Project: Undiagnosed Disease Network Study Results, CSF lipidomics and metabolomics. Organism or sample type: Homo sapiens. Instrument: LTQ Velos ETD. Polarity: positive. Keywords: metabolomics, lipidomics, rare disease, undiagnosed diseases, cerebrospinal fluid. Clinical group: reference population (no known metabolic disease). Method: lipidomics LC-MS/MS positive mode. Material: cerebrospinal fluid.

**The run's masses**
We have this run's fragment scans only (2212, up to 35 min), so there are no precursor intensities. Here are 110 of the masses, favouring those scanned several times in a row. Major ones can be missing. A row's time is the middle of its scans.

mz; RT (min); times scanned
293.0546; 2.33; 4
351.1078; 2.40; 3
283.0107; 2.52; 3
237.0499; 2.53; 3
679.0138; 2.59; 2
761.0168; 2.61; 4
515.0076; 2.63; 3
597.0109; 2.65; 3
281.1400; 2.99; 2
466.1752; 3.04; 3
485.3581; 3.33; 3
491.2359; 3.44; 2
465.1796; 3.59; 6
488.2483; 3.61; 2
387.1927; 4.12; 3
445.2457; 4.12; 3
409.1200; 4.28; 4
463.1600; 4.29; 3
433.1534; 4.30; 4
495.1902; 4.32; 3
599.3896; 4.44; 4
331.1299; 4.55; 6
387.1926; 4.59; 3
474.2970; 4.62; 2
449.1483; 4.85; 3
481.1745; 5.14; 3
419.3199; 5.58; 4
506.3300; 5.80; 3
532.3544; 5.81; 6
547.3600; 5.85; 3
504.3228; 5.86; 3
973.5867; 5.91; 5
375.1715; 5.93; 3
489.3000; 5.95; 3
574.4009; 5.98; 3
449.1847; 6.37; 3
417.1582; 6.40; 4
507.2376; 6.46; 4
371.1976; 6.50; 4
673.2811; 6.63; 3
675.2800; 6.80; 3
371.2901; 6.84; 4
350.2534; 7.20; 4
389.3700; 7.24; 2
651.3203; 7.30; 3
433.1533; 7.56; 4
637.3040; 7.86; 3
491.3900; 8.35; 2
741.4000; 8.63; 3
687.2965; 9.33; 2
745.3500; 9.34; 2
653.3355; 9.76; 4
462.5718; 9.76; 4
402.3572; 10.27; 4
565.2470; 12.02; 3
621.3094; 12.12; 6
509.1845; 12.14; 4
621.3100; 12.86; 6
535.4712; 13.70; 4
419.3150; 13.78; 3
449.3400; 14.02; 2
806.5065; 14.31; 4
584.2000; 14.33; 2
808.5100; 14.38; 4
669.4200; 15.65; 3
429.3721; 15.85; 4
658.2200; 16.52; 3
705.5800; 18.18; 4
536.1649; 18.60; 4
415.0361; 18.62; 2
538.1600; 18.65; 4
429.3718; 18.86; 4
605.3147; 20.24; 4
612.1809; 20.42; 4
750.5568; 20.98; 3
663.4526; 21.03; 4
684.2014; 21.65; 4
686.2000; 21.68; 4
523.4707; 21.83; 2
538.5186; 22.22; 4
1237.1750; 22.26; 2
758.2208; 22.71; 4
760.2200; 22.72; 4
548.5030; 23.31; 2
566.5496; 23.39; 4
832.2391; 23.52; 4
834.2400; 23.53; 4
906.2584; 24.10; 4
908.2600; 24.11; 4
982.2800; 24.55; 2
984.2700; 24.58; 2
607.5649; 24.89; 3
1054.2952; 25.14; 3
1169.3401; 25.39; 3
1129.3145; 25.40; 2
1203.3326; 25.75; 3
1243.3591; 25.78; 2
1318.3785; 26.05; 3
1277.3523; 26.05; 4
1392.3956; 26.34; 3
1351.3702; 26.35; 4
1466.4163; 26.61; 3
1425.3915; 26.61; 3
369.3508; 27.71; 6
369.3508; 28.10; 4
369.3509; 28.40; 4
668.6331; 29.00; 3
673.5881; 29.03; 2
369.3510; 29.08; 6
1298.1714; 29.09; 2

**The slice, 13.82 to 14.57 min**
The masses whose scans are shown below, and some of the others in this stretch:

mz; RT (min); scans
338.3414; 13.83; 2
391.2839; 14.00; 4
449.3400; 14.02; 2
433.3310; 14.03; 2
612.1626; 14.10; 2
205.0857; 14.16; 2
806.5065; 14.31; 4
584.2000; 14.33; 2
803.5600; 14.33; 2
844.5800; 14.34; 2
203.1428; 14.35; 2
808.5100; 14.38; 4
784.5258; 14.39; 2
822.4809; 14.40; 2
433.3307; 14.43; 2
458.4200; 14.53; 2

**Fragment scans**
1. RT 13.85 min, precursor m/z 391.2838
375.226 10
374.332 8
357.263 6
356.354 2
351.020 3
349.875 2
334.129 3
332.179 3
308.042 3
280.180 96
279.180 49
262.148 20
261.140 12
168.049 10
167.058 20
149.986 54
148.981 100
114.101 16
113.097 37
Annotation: Ion formula probably C24H39O4+. A better scan would help confirm this. Much of the strong signal is not assigned to this ion.

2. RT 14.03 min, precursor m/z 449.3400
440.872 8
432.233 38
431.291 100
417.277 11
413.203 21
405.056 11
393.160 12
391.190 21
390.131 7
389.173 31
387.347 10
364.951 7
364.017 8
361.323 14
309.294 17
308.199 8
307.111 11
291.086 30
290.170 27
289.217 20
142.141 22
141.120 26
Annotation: Ion formula probably C26H45N2O4+. A better scan would help confirm this. Much of the strong signal is not assigned to this ion.

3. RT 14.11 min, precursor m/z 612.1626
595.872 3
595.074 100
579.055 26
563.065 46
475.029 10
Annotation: Likely siloxane background ion. A better scan would help confirm this. (p = 0.93)

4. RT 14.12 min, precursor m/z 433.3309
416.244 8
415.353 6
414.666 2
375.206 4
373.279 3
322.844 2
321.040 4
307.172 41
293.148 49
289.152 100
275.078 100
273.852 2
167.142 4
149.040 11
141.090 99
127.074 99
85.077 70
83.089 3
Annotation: Ion formula probably C27H45O4+. A better scan would help confirm this. Much of the strong signal is not assigned to this ion.

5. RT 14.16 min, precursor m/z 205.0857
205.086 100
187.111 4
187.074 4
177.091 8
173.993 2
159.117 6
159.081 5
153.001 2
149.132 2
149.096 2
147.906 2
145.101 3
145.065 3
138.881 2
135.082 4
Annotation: The ion is C12H13O3+. (p = 0.96).
Peak formulas, by exact mass: 135.082: C9H11O+ (C3H2O2 lost) | 145.065: C10H9O+ (C2H4O2 lost) | 149.096: C10H13O+ (C2O2 lost) | 159.081: C11H11O+ (CH2O2 lost) | 177.091: C11H13O2+ (CO lost) | 205.086: C12H13O3+ precursor

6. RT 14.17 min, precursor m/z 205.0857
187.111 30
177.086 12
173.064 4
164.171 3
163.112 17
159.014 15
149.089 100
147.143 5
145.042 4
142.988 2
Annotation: The ion is C12H13O3+. A better scan would help confirm this. Much of the strong signal is not assigned to this ion.

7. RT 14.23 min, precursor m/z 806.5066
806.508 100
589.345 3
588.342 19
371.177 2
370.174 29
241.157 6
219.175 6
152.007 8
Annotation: Tentatively CC(C)Cc1cc(Cn2c(=O)n(Cc3cc(CC(C)C)c(O)c(C(C)(C)C)c3)c(=O)n(Cc3cc(CC(C)C)c(O)c(C(C)(C)C)c3)c2=O)cc(C(C)(C)C)c1O or a related isomer (C48H69N3O6, [M+Na]+). (p = 0.51). Class: Benzene and substituted derivatives.
Peak formulas, by exact mass: 152.007: C3H3N3NaO3+ | 219.175: C15H23O+ | 806.508: C48H69N3NaO6+ precursor

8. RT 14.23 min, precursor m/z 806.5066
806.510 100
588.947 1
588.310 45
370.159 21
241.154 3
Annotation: C48H69N3NaO6+; most likely C48H69N3O6 as [M+Na]+. No structure assigned. (p = 0.75) Class: Benzene and substituted derivatives. A better scan would help confirm this.

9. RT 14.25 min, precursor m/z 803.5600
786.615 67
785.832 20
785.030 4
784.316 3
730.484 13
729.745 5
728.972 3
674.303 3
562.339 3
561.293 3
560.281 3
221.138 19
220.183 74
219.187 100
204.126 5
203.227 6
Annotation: Ion formula probably C48H73N4O6+. What was isolated is the M+2 isotope of that ion. (p = 0.61)

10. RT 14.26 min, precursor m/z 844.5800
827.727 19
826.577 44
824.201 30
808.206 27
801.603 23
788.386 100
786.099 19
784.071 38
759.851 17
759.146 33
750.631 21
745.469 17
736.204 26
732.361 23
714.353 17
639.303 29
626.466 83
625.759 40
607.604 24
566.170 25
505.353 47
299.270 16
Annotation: Ion formula probably C49H83NO8P+. A better scan would help confirm this.

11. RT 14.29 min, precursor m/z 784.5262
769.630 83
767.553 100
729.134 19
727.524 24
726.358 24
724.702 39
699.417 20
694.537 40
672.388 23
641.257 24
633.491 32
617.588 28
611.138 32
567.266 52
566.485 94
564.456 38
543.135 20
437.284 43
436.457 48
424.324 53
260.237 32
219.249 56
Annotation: Appears at about the same time as scan 7, and the two masses fit one molecule, C48H69N3O6, as [M+Na]+ there and [M+H]+ here. That would make the ion C48H70N3O6+.

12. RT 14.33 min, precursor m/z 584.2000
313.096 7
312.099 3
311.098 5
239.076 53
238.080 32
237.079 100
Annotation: Ranked ion formulas (unconfirmed): C26H34NO14+ 0.23. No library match.

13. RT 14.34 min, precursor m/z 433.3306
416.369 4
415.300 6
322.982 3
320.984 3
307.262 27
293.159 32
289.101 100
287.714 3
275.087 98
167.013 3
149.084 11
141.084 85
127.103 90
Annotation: Ion formula probably C27H45O4+. A better scan would help confirm this. Much of the strong signal is not assigned to this ion.

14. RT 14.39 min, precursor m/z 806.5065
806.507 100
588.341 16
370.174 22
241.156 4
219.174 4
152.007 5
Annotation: Tentatively CC(C)Cc1cc(Cn2c(=O)n(Cc3cc(CC(C)C)c(O)c(C(C)(C)C)c3)c(=O)n(Cc3cc(CC(C)C)c(O)c(C(C)(C)C)c3)c2=O)cc(C(C)(C)C)c1O or a related isomer (C48H69N3O6, [M+Na]+). (p = 0.51). Class: Benzene and substituted derivatives.
Peak formulas, by exact mass: 152.007: C3H3N3NaO3+ | 806.507: C48H69N3NaO6+ precursor

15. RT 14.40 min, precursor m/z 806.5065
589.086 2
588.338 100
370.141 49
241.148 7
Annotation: C48H69N3NaO6+; most likely C48H69N3O6 as [M+Na]+. No structure assigned. (p = 0.75) Class: Benzene and substituted derivatives. A better scan would help confirm this.

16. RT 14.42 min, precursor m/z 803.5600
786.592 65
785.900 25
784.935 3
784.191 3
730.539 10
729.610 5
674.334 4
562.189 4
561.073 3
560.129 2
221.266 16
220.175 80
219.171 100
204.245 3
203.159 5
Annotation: Ion formula probably C48H73N4O6+. What was isolated is the M+2 isotope of that ion.

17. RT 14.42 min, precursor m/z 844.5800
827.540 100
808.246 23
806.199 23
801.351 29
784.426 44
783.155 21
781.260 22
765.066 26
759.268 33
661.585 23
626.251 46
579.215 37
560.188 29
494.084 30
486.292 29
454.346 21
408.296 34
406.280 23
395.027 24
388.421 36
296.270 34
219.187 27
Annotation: Ion formula probably C49H83NO8P+. A better scan would help confirm this.

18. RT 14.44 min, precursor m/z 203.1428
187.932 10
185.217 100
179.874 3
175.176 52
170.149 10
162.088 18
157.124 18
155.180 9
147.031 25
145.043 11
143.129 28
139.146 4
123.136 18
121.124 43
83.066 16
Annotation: No formula scored well. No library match.

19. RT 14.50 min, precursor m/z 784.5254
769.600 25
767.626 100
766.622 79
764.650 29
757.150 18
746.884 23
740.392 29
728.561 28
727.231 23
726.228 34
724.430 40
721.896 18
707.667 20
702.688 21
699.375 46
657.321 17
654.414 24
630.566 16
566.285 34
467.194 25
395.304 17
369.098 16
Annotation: This mass peaks at the same time as that of scan 7, and the two masses fit one molecule, C48H69N3O6, as [M+Na]+ there and [M+H]+ here. So this ion is probably C48H70N3O6+.

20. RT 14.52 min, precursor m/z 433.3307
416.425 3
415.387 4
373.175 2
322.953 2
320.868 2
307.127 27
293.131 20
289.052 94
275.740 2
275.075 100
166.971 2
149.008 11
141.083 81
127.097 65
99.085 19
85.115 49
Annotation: Ion formula probably C27H45O4+. A better scan would help confirm this. Much of the strong signal is not assigned to this ion.

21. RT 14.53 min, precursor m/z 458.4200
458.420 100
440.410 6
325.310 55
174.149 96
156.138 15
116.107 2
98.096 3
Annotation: Ion formula probably C27H56NO4+. A better scan would help confirm this. (p = 0.90).
Peak formulas, by exact mass: 156.138: C9H18NO+ | 174.149: C9H20NO2+ | 325.310: C21H41O2+ (C6H15NO2 lost) | 440.410: C27H54NO3+ (H2O lost) | 458.420: C27H56NO4+ precursor

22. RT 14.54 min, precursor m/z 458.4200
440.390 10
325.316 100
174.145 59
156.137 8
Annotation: The ion is C27H56NO4+. A better scan would help confirm this.

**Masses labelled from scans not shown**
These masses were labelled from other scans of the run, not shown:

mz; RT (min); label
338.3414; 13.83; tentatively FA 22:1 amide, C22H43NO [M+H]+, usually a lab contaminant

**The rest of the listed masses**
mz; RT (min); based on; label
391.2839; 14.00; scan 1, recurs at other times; tentatively C24H39O4+ (the spectrum may be mixed) (perhaps background, or a peak's tail)
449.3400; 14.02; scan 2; tentatively C26H45N2O4+ (the spectrum may be mixed)
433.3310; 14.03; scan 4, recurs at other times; tentatively C27H45O4+ (the spectrum may be mixed) (perhaps background, or a peak's tail)
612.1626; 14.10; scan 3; probably a siloxane background ion
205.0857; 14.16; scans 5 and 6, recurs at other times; C12H13O3+ (perhaps background, or a peak's tail)
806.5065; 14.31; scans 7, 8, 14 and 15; tentatively CC(C)Cc1cc(Cn2c(=O)n(Cc3cc(CC(C)C)c(O)c(C(C)(C)C)c3)c(=O)n(Cc3cc(CC(C)C)c(O)c(C(C)(C)C)c3)c2=O)cc(C(C)(C)C)c1O or an isomer, C48H69N3O6 [M+Na]+, usually a lab contaminant
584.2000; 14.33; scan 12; unknown
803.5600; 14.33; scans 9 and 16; perhaps an isotope peak of C48H73N4O6+
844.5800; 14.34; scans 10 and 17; tentatively C49H83NO8P+
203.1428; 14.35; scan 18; unknown
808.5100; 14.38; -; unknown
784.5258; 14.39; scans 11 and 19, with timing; probably [M+H]+ of the molecule that gives 806.5065 (C48H69N3O6), usually a lab contaminant
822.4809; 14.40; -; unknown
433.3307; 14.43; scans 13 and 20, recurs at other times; tentatively C27H45O4+ (the spectrum may be mixed) (perhaps background, or a peak's tail)
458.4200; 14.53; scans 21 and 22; tentatively C27H56NO4+

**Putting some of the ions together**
- At 14.31 min, 2 masses probably come from one molecule, tentatively CC(C)Cc1cc(Cn2c(=O)n(Cc3cc(CC(C)C)c(O)c(C(C)(C)C)c3)c(=O)n(Cc3cc(CC(C)C)c(O)c(C(C)(C)C)c3)c2=O)cc(C(C)(C)C)c1O or an isomer (C48H69N3O6), usually a lab contaminant: 806.5065 [M+Na]+ and 784.5258 [M+H]+.